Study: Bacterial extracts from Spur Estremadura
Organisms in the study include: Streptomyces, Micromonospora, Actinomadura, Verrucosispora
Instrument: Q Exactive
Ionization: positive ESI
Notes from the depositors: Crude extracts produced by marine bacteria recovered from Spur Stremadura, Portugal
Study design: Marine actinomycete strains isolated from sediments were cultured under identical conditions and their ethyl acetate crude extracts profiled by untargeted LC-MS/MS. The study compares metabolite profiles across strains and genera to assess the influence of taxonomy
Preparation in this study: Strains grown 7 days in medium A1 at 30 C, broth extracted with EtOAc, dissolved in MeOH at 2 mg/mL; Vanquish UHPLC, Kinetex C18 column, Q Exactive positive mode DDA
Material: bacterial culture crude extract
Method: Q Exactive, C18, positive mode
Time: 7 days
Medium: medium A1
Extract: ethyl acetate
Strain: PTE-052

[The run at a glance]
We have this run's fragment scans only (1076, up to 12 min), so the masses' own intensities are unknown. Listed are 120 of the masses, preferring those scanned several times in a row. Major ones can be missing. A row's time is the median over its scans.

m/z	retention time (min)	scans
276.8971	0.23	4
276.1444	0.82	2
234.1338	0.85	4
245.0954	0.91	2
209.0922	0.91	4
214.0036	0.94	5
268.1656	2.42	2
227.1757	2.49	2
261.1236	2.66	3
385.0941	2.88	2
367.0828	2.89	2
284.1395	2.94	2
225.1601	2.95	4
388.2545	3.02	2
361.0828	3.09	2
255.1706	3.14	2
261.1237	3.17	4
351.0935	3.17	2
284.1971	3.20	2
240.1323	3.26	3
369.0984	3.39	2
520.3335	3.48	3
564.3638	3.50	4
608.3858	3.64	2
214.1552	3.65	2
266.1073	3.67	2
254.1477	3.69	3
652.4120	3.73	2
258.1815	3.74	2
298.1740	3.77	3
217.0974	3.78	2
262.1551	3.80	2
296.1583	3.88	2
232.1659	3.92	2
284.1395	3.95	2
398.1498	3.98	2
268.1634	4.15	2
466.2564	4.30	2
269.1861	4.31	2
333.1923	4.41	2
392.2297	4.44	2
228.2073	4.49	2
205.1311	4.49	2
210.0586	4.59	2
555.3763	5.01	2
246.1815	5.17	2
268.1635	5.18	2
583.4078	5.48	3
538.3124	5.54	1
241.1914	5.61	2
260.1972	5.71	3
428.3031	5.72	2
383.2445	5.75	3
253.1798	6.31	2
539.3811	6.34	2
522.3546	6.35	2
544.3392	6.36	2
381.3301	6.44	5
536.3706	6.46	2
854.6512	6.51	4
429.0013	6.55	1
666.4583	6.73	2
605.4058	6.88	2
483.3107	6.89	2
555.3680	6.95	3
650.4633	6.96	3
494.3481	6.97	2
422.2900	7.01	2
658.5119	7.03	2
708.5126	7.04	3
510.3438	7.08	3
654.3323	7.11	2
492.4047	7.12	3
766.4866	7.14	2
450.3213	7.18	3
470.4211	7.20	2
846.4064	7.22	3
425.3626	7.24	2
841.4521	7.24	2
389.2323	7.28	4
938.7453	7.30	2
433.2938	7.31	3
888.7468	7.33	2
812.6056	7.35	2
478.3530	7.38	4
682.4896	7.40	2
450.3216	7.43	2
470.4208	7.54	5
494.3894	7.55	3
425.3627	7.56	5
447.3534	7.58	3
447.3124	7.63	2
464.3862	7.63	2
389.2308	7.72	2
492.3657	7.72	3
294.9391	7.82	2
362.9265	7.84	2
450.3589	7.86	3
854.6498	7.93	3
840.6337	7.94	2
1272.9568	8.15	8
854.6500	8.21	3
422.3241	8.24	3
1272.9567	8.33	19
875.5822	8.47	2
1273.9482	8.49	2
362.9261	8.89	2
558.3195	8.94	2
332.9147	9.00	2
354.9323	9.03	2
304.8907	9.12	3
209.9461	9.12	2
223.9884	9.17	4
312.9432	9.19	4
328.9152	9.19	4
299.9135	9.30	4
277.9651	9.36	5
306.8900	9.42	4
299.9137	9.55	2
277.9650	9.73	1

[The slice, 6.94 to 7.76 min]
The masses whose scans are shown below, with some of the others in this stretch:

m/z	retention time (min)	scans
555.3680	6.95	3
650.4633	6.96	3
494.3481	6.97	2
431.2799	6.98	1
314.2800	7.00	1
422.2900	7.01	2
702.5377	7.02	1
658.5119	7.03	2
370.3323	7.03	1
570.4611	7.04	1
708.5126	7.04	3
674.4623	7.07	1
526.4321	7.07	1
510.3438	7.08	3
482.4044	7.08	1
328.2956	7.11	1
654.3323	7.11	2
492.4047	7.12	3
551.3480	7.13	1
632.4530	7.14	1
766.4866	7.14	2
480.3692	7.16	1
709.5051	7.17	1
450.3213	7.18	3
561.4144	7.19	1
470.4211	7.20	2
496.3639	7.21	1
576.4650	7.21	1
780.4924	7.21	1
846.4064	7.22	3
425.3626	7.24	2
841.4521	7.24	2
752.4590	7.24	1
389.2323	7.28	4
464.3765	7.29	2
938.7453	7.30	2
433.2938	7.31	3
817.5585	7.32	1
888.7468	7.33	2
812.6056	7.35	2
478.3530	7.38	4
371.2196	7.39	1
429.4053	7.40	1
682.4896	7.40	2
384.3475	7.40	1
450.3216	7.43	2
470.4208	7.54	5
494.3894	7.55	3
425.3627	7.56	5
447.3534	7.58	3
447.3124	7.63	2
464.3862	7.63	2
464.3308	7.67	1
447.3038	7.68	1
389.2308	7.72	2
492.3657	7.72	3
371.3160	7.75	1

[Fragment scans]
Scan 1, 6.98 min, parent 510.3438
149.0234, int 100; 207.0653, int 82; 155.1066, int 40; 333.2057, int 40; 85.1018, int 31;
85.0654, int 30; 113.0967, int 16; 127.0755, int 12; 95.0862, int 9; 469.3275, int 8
Best ion formula, uncertain: C28H48NO7+.
Peak assignments: m/z 85.0654 C5H9O+; m/z 85.1018 C6H13+; m/z 95.0862 C7H11+; m/z 113.0967 C7H13O+; m/z 127.0755 C7H11O2+; m/z 149.0234 C8H5O3+; m/z 155.1066 C9H15O2+; m/z 207.0653 C11H11O4+; m/z 333.2057 C20H29O4+ loss of C8H19NO3

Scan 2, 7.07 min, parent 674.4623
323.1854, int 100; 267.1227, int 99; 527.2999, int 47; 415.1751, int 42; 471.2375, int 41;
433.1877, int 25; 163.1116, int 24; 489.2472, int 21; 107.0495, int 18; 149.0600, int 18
Likely CC(C)(C)c1cc(CCC(=O)OCC(CO)(CO)COC(=O)CCc2cc(C(C)(C)C)c(O)c(C(C)(C)C)c2)cc(C(C)(C)C)c1O (C39H60O8, [M+NH4]+). Likely class: Benzene and substituted derivatives.
Candidates for C39H60O8 [M+NH4]+, with the chance of each: CC(C)(C)c1cc(CCC(=O)OCC(CO)(CO)COC(=O)CCc2cc(C(C)(C)C)c(O)c(C(C)(C)C)c2)cc(C(C)(C)C)c1O 0.77; not listed 0.23
Peak assignments: m/z 107.0495 C7H7O+ hydroxybenzyl; m/z 149.0600 C9H9O2+; m/z 163.1116 C11H15O+; m/z 267.1227 C14H19O5+; m/z 323.1854 C18H27O5+; m/z 433.1877 C23H29O8+; m/z 489.2472 C27H37O8+ loss of C12H27N

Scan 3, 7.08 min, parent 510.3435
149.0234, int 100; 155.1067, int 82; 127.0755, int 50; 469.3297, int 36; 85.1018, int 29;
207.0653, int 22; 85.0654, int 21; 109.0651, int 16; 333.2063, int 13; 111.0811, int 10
Best ion formula, uncertain: C28H48NO7+.
Peak assignments: m/z 85.0654 C5H9O+; m/z 85.1018 C6H13+; m/z 109.0651 C7H9O+; m/z 111.0811 C7H11O+; m/z 127.0755 C7H11O2+; m/z 149.0234 C8H5O3+; m/z 155.1067 C9H15O2+; m/z 207.0653 C11H11O4+; m/z 333.2063 C20H29O4+ loss of C8H19NO3

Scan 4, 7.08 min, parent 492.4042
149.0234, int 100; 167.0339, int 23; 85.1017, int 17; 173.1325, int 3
Best ion formula, uncertain: C30H54NO4+. This scan alone may not settle the call.
Candidates for C30H50O4 [M+NH4]+, with the chance of each: Diundecyl phthalate, CCCCCCCCCCCOC(=O)c1ccccc1C(=O)OCCCCCCCCCCC 0.12; not listed 0.88
Peak assignments: m/z 85.1017 C6H13+; m/z 149.0234 C8H5O3+; m/z 167.0339 C8H7O4+

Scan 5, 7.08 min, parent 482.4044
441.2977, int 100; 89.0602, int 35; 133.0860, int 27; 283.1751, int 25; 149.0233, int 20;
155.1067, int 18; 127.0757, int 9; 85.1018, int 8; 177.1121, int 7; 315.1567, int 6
C25H56NO7+; most likely C25H52O7 as [M+NH4]+. No structure assigned.

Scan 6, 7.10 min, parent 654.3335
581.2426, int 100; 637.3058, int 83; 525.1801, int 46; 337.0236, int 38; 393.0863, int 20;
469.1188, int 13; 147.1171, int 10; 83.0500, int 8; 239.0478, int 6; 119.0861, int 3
Tentatively CC(C)(C)c1ccc(OP2(=O)OCC3(CO2)COP(=O)(Oc2ccc(C(C)(C)C)cc2C(C)(C)C)OC3)c(C(C)(C)C)c1 (C33H50O8P2, [M+NH4]+). Likely class: Organic phosphoric acids and derivatives.
Candidates for C33H50O8P2 [M+NH4]+, with the chance of each: CC(C)(C)c1ccc(OP2(=O)OCC3(CO2)COP(=O)(Oc2ccc(C(C)(C)C)cc2C(C)(C)C)OC3)c(C(C)(C)C)c1 0.66; not listed 0.34
Peak assignments: m/z 83.0500 C5H7O+; m/z 147.1171 C11H15+; m/z 239.0478 C11H12O4P+; m/z 337.0236 C11H15O8P2+; m/z 393.0863 C15H23O8P2+; m/z 469.1188 C21H27O8P2+ loss of C12H27N; m/z 525.1801 C25H35O8P2+ loss of C8H19N; m/z 581.2426 C29H43O8P2+ loss of C4H11N; m/z 637.3058 C33H51O8P2+ loss of NH3

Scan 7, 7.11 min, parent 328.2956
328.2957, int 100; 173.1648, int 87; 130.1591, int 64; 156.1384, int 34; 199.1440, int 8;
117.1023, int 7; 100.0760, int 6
Ranked ion formulas (unconfirmed): C18H38N3O2+ 0.78. Top candidate: [M+H]+ of C18H37N3O2. If C18H38N3O2+: fragment formulas: 199.1440 C10H19N2O2+, 173.1648 C9H21N2O+, 156.1384 C9H18NO+, 130.1591 C8H20N+, 117.1023 C5H13N2O+, 100.0760 C5H10NO+.

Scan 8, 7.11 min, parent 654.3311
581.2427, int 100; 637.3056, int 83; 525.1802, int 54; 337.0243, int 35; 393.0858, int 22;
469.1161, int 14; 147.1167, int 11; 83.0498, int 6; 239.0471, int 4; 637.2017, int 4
Tentatively CC(C)(C)c1ccc(OP2(=O)OCC3(CO2)COP(=O)(Oc2ccc(C(C)(C)C)cc2C(C)(C)C)OC3)c(C(C)(C)C)c1 (C33H50O8P2, [M+NH4]+). Likely class: Organic phosphoric acids and derivatives.
Candidates for C33H50O8P2 [M+NH4]+, with the chance of each: CC(C)(C)c1ccc(OP2(=O)OCC3(CO2)COP(=O)(Oc2ccc(C(C)(C)C)cc2C(C)(C)C)OC3)c(C(C)(C)C)c1 0.66; not listed 0.34
Peak assignments: m/z 83.0498 C5H7O+; m/z 147.1167 C11H15+; m/z 239.0471 C11H12O4P+; m/z 337.0243 C11H15O8P2+; m/z 393.0858 C15H23O8P2+; m/z 469.1161 C21H27O8P2+ loss of C12H27N; m/z 525.1802 C25H35O8P2+ loss of C8H19N; m/z 581.2427 C29H43O8P2+ loss of C4H11N; m/z 637.3056 C33H51O8P2+ loss of NH3

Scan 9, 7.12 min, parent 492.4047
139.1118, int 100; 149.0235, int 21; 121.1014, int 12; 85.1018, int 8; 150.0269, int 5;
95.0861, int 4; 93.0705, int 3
C30H54NO4+; most likely C30H50O4 as [M+NH4]+. No structure assigned. Likely class: Benzene and substituted derivatives. This scan alone may not settle the call.
Candidates for C30H50O4 [M+NH4]+, with the chance of each: Diundecyl phthalate, CCCCCCCCCCCOC(=O)c1ccccc1C(=O)OCCCCCCCCCCC 0.04; bis(9-methyldecyl) benzene-1,4-dicarboxylate, CC(C)CCCCCCCCOC(=O)c1ccc(C(=O)OCCCCCCCCC(C)C)cc1 0.03; CCCCCCCCCCCCOC(=O)c1ccc(C(=O)OCCCCCCCCCC)cc1 (in silico) 0.03; not listed 0.90
Peak assignments: m/z 85.1018 C6H13+; m/z 121.1014 C9H13+; m/z 139.1118 C9H15O+; m/z 149.0235 C8H5O3+

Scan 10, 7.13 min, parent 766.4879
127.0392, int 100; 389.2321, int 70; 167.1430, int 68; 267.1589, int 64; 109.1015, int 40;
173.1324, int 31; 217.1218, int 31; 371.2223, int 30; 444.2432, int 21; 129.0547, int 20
Fragments with one fitting formula: 173.1324 C13H17+, 129.0547 C6H9O3+, 127.0392 C6H7O3+, 109.1015 C8H13+.

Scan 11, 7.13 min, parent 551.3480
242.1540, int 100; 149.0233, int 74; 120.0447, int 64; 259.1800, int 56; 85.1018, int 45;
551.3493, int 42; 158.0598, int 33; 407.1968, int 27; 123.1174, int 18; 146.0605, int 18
Best ion formula, uncertain: C33H47N2O5+.
Peak assignments: m/z 85.1018 C6H13+; m/z 120.0447 C7H6NO+; m/z 123.1174 C9H15+; m/z 146.0605 C9H8NO+; m/z 149.0233 C8H5O3+; m/z 158.0598 C10H8NO+; m/z 242.1540 C16H20NO+; m/z 259.1800 C16H23N2O+; m/z 407.1968 C24H27N2O4+ loss of C9H20O; m/z 551.3493 C33H47N2O5+ (precursor)

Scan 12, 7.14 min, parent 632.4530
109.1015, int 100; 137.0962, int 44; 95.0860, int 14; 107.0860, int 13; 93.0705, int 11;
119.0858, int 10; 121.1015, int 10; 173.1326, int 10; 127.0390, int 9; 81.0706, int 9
Best ion formula, uncertain: C37H62NO7+. This ion alone may not settle the call.
Peak assignments: m/z 81.0706 C6H9+; m/z 93.0705 C7H9+; m/z 95.0860 C7H11+; m/z 107.0860 C8H11+; m/z 109.1015 C8H13+; m/z 119.0858 C9H11+; m/z 121.1015 C9H13+; m/z 127.0390 C6H7O3+; m/z 137.0962 C9H13O+; m/z 173.1326 C13H17+

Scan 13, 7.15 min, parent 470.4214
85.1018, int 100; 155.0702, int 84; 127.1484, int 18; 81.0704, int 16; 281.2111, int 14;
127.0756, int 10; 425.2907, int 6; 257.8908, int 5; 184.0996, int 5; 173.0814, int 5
C28H56NO4+; most likely C28H52O4 as [M+NH4]+. No structure assigned. Likely class: Fatty Acyls.
Candidates for C28H52O4 [M+NH4]+, with the chance of each: CC(C)CCCCCCCCOC(=O)C1CCCCC1C(=O)OCCCCCCC(C)C 0.21; bis(8-methylnonyl) cyclohexane-1,2-dicarboxylate, CC(C)CCCCCCCOC(=O)C1CCCCC1C(=O)OCCCCCCCC(C)C 0.11; 1-O-nonyl 2-O-undecyl cyclohexane-1,2-dicarboxylate, CCCCCCCCCCCOC(=O)C1CCCCC1C(=O)OCCCCCCCCC 0.05; CCCCCCCCCCCOC(=O)C1CCCCC1C(=O)OCCCCCCC(C)C 0.04; not listed 0.59
Peak assignments: m/z 81.0704 C6H9+; m/z 85.1018 C6H13+; m/z 127.0756 C7H11O2+; m/z 127.1484 C9H19+; m/z 155.0702 C8H11O3+; m/z 173.0814 C8H13O4+

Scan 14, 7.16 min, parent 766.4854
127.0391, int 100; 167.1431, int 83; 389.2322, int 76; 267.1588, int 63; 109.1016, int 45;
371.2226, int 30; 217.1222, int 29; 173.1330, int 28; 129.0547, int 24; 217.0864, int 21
Fragments with one fitting formula: 173.1330 C13H17+, 129.0547 C6H9O3+, 127.0391 C6H7O3+, 109.1016 C8H13+.

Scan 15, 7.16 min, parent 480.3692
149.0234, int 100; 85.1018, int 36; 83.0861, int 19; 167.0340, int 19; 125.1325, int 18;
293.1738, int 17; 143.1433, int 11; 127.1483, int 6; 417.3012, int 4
C28H50NO5+; most likely C28H46O5 as [M+NH4]+. No structure assigned. Likely class: Benzene and substituted derivatives.
Peak assignments: m/z 83.0861 C6H11+; m/z 85.1018 C6H13+; m/z 125.1325 C9H17+; m/z 127.1483 C9H19+; m/z 143.1433 C9H19O+; m/z 149.0234 C8H5O3+; m/z 167.0340 C8H7O4+; m/z 293.1738 C17H25O4+ loss of C11H25NO; m/z 417.3012 C26H41O4+

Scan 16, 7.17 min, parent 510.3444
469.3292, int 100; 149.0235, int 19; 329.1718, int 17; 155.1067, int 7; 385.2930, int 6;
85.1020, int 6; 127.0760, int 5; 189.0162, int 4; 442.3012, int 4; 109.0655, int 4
Best ion formula, uncertain: C28H48NO7+. This scan alone may not settle the call. Much of the strong signal is not assigned to this ion.

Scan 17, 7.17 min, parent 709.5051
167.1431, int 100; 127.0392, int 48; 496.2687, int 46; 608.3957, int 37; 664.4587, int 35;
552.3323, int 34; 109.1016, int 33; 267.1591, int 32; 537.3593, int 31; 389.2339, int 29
Fragments with one fitting formula: 127.0392 C6H7O3+, 109.1016 C8H13+.

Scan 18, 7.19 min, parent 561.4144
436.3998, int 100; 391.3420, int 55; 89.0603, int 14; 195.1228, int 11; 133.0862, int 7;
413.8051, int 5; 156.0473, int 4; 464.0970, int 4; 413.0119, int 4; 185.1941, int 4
Fragments with one fitting formula: 133.0862 C6H13O3+, 89.0603 C4H9O2+.

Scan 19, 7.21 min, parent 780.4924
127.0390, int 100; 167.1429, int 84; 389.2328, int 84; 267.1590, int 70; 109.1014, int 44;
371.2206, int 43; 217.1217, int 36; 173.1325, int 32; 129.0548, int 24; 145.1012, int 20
Fragments with one fitting formula: 173.1325 C13H17+, 145.1012 C11H13+, 129.0548 C6H9O3+, 109.1014 C8H13+.

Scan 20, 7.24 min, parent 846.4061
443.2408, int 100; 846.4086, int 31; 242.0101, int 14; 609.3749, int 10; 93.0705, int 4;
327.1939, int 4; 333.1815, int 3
C42H65NNaO13S+; most likely C42H65NO13S as [M+Na]+. No structure assigned.
Candidates for C42H65NO13S [M+Na]+, with the chance of each: Bafilomycin F, COC1=CC(C)=CC(C)C(O)C(C)CC(C)=CC=CC(OC)C(C(C)C(O)C(C)C2(O)CC(OC(=O)CC3SCC(C(=O)O)N=C3O)C(C)C(C(C)C)O2)OC1=O 0.21; not listed 0.79
Peak assignments: m/z 93.0705 C7H9+; m/z 242.0101 C7H9NNaO5S+; m/z 327.1939 C19H28NaO3+; m/z 846.4086 C42H65NNaO13S+ (precursor)

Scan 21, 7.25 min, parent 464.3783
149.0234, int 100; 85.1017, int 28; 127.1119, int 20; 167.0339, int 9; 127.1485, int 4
Fragments with one fitting formula: 127.1119 C8H15O+, 85.1017 C6H13+.

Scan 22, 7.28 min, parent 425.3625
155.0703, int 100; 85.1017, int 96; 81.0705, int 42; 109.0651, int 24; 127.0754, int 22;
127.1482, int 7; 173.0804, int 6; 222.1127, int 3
Likely DINCH, CC(C)CCCCCCOC(=O)C1CCCCC1C(=O)OCCCCCCC(C)C (C26H48O4, [M+H]+). Likely class: Fatty Acyls.
Candidates for C26H48O4 [M+H]+, with the chance of each: DINCH, CC(C)CCCCCCOC(=O)C1CCCCC1C(=O)OCCCCCCC(C)C 0.82; dinonyl cyclohexane-1,2-dicarboxylate, CCCCCCCCCOC(=O)C1CCCCC1C(=O)OCCCCCCCCC 0.04; not listed 0.14
Peak assignments: m/z 81.0705 C6H9+; m/z 85.1017 C6H13+ (*CCCC(C)C); m/z 109.0651 C7H9O+; m/z 127.0754 C7H11O2+; m/z 127.1482 C9H19+ (*CCCCCCC(C)C); m/z 155.0703 C8H11O3+; m/z 173.0804 C8H13O4+

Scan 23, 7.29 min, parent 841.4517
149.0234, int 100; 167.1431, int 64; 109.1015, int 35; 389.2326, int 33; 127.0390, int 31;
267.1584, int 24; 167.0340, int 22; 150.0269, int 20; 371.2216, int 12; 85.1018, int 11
Elutes with scan 20, and together they fit one molecule, C42H65NO13S, as [M+Na]+ there and [M+NH4]+ here. The ion is then C42H69N2O13S+.
Peak assignments: m/z 85.1018 C6H13+; m/z 109.1015 C8H13+; m/z 127.0390 C6H7O3+; m/z 149.0234 C8H5O3+; m/z 167.0340 C8H7O4+; m/z 167.1431 C11H19O+; m/z 267.1584 C15H23O4+; m/z 389.2326 C23H33O5+

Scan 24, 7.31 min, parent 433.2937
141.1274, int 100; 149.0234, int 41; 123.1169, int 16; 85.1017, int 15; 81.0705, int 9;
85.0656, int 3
C26H41O5+; most likely C26H40O5 as [M+H]+. No structure assigned. Likely class: Benzene and substituted derivatives.
Peak assignments: m/z 81.0705 C6H9+; m/z 85.1017 C6H13+; m/z 123.1169 C9H15+; m/z 141.1274 C9H17O+; m/z 149.0234 C8H5O3+

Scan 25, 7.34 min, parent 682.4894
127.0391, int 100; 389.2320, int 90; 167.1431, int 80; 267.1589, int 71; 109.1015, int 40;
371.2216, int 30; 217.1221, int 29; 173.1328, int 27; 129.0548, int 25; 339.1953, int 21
Fragments with one fitting formula: 173.1328 C13H17+, 129.0548 C6H9O3+, 127.0391 C6H7O3+, 109.1015 C8H13+.

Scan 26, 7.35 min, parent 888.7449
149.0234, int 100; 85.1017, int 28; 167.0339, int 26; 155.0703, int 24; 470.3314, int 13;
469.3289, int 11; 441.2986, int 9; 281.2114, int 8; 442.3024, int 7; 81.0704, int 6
Fragments with one fitting formula: 85.1017 C6H13+, 81.0704 C6H9+.

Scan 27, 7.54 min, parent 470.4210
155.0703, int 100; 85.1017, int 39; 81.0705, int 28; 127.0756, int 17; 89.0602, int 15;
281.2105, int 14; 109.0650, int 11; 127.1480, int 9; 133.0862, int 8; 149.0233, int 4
C28H56NO4+; most likely C28H52O4 as [M+NH4]+. No structure assigned. Likely class: Fatty Acyls.
Candidates for C28H52O4 [M+NH4]+, with the chance of each: CC(C)CCCCCCCCOC(=O)C1CCCCC1C(=O)OCCCCCCC(C)C 0.21; bis(8-methylnonyl) cyclohexane-1,2-dicarboxylate, CC(C)CCCCCCCOC(=O)C1CCCCC1C(=O)OCCCCCCCC(C)C 0.11; 1-O-nonyl 2-O-undecyl cyclohexane-1,2-dicarboxylate, CCCCCCCCCCCOC(=O)C1CCCCC1C(=O)OCCCCCCCCC 0.05; CCCCCCCCCCCOC(=O)C1CCCCC1C(=O)OCCCCCCC(C)C 0.04; not listed 0.59
Peak assignments: m/z 81.0705 C6H9+; m/z 85.1017 C6H13+; m/z 109.0650 C7H9O+; m/z 127.0756 C7H11O2+; m/z 127.1480 C9H19+; m/z 155.0703 C8H11O3+

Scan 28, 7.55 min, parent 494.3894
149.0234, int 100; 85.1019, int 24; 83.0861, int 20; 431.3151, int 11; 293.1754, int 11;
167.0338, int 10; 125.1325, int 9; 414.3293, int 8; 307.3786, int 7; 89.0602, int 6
Fragments with one fitting formula: 125.1325 C9H17+, 89.0602 C4H9O2+, 85.1019 C6H13+, 83.0861 C6H11+.

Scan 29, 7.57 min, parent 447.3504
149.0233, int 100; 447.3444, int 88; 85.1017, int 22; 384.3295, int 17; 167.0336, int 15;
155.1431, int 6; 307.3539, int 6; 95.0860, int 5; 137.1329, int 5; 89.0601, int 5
Fragments with one fitting formula: 155.1431 C10H19O+, 137.1329 C10H17+, 95.0860 C7H11+, 85.1017 C6H13+. Ranked ion formulas (unconfirmed): C25H51O4S+ 0.35.

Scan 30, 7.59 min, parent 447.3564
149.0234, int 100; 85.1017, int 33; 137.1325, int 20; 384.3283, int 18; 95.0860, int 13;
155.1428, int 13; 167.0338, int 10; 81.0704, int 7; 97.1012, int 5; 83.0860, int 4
Fragments with one fitting formula: 137.1325 C10H17+, 95.0860 C7H11+, 85.1017 C6H13+, 81.0704 C6H9+.

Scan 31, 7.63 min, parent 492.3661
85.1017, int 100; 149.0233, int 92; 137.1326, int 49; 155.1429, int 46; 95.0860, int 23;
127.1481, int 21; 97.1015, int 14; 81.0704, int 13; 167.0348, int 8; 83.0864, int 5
Fragments with one fitting formula: 137.1326 C10H17+, 127.1481 C9H19+, 97.1015 C7H13+, 95.0860 C7H11+, 85.1017 C6H13+, 83.0864 C6H11+, 81.0704 C6H9+.

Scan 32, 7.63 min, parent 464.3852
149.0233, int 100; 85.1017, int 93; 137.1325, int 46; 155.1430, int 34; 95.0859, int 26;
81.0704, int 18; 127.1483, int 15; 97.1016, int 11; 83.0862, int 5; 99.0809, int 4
Fragments with one fitting formula: 137.1325 C10H17+, 127.1483 C9H19+, 97.1016 C7H13+, 95.0859 C7H11+, 85.1017 C6H13+, 83.0862 C6H11+, 81.0704 C6H9+.

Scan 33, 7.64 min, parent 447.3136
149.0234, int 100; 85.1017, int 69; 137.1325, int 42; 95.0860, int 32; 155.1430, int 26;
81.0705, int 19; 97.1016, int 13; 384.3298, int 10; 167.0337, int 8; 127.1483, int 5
Fragments with one fitting formula: 137.1325 C10H17+, 127.1483 C9H19+, 97.1016 C7H13+, 95.0860 C7H11+, 85.1017 C6H13+, 81.0705 C6H9+. Ranked ion formulas (unconfirmed): C24H47O5S+ 0.44.

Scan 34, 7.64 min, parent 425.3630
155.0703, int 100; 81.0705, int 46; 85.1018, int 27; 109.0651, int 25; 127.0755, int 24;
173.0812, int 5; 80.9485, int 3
Likely DINCH, CC(C)CCCCCCOC(=O)C1CCCCC1C(=O)OCCCCCCC(C)C (C26H48O4, [M+H]+). Likely class: Fatty Acyls.
Candidates for C26H48O4 [M+H]+, with the chance of each: DINCH, CC(C)CCCCCCOC(=O)C1CCCCC1C(=O)OCCCCCCC(C)C 0.82; dinonyl cyclohexane-1,2-dicarboxylate, CCCCCCCCCOC(=O)C1CCCCC1C(=O)OCCCCCCCCC 0.04; not listed 0.14
Peak assignments: m/z 81.0705 C6H9+; m/z 85.1018 C6H13+ (*CCCC(C)C); m/z 109.0651 C7H9O+; m/z 127.0755 C7H11O2+; m/z 155.0703 C8H11O3+; m/z 173.0812 C8H13O4+

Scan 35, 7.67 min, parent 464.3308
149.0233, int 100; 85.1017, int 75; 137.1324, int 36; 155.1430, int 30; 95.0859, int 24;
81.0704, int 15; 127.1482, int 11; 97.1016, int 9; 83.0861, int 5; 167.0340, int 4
Fragments with one fitting formula: 137.1324 C10H17+, 127.1482 C9H19+, 97.1016 C7H13+, 95.0859 C7H11+, 85.1017 C6H13+, 81.0704 C6H9+.

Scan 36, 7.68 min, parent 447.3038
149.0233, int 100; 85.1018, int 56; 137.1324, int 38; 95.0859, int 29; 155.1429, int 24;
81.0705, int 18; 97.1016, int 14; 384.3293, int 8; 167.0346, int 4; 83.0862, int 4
Fragments with one fitting formula: 137.1324 C10H17+, 97.1016 C7H13+, 95.0859 C7H11+, 85.1018 C6H13+, 81.0705 C6H9+.

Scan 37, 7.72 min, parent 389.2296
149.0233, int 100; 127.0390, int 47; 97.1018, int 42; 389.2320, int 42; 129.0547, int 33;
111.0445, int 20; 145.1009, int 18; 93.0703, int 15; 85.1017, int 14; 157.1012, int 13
Likely metal adduct ion.

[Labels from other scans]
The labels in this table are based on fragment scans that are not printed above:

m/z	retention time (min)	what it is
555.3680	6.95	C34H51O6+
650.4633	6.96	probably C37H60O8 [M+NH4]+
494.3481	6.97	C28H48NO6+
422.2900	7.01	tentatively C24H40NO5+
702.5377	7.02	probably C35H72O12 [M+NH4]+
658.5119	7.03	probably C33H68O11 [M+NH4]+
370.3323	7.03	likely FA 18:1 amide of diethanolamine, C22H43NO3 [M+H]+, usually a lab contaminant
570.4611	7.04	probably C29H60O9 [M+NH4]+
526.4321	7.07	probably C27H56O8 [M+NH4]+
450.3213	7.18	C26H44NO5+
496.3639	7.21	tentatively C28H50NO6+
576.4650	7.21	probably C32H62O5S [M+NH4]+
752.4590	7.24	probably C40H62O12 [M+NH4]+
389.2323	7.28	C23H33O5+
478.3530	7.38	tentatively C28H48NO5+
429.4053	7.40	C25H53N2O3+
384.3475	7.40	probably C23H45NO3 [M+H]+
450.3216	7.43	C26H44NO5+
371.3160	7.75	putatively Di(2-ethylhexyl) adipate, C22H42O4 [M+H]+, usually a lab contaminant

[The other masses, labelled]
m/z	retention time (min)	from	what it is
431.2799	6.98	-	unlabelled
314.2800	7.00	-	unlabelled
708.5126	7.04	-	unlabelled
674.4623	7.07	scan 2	likely CC(C)(C)c1cc(CCC(=O)OCC(CO)(CO)COC(=O)CCc2cc(C(C)(C)C)c(O)c(C(C)(C)C)c2)cc(C(C)(C)C)c1O, C39H60O8 [M+NH4]+, usually a lab contaminant
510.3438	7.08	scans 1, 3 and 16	tentatively C28H48NO7+
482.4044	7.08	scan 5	probably C25H52O7 [M+NH4]+
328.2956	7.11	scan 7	unlabelled
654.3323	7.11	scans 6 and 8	tentatively CC(C)(C)c1ccc(OP2(=O)OCC3(CO2)COP(=O)(Oc2ccc(C(C)(C)C)cc2C(C)(C)C)OC3)c(C(C)(C)C)c1, C33H50O8P2 [M+NH4]+, usually a lab contaminant
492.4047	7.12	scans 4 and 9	probably C30H50O4 [M+NH4]+
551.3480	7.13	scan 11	tentatively C33H47N2O5+
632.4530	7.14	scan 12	tentatively C37H62NO7+
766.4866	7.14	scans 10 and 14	unlabelled
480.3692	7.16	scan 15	probably C28H46O5 [M+NH4]+
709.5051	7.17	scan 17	unlabelled
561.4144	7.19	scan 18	unlabelled
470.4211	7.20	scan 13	probably C28H52O4 [M+NH4]+
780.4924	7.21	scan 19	unlabelled
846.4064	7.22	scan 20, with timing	probably [M+Na]+ of the molecule that gives 841.4521 (C42H65NO13S)
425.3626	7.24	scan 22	likely DINCH, C26H48O4 [M+H]+, usually a lab contaminant
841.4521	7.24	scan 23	probably C42H65NO13S [M+NH4]+
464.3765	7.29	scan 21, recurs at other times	unlabelled (perhaps background, or a peak's tail)
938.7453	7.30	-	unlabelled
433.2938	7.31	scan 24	probably C26H40O5 [M+H]+
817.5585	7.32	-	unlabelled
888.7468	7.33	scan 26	unlabelled
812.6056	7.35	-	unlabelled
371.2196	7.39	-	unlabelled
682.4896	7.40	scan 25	unlabelled
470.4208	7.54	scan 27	probably C28H52O4 [M+NH4]+
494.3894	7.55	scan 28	unlabelled
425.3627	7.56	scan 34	likely DINCH, C26H48O4 [M+H]+, usually a lab contaminant
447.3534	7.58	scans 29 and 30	unlabelled
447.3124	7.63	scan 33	unlabelled
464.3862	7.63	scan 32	unlabelled
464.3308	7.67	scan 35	unlabelled
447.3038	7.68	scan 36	unlabelled
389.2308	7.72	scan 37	probably a metal adduct ion
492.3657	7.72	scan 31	unlabelled

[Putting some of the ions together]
- At 7.24 min, 2 masses probably come from one molecule, C42H65NO13S: 841.4521 [M+NH4]+ and 846.4064 [M+Na]+.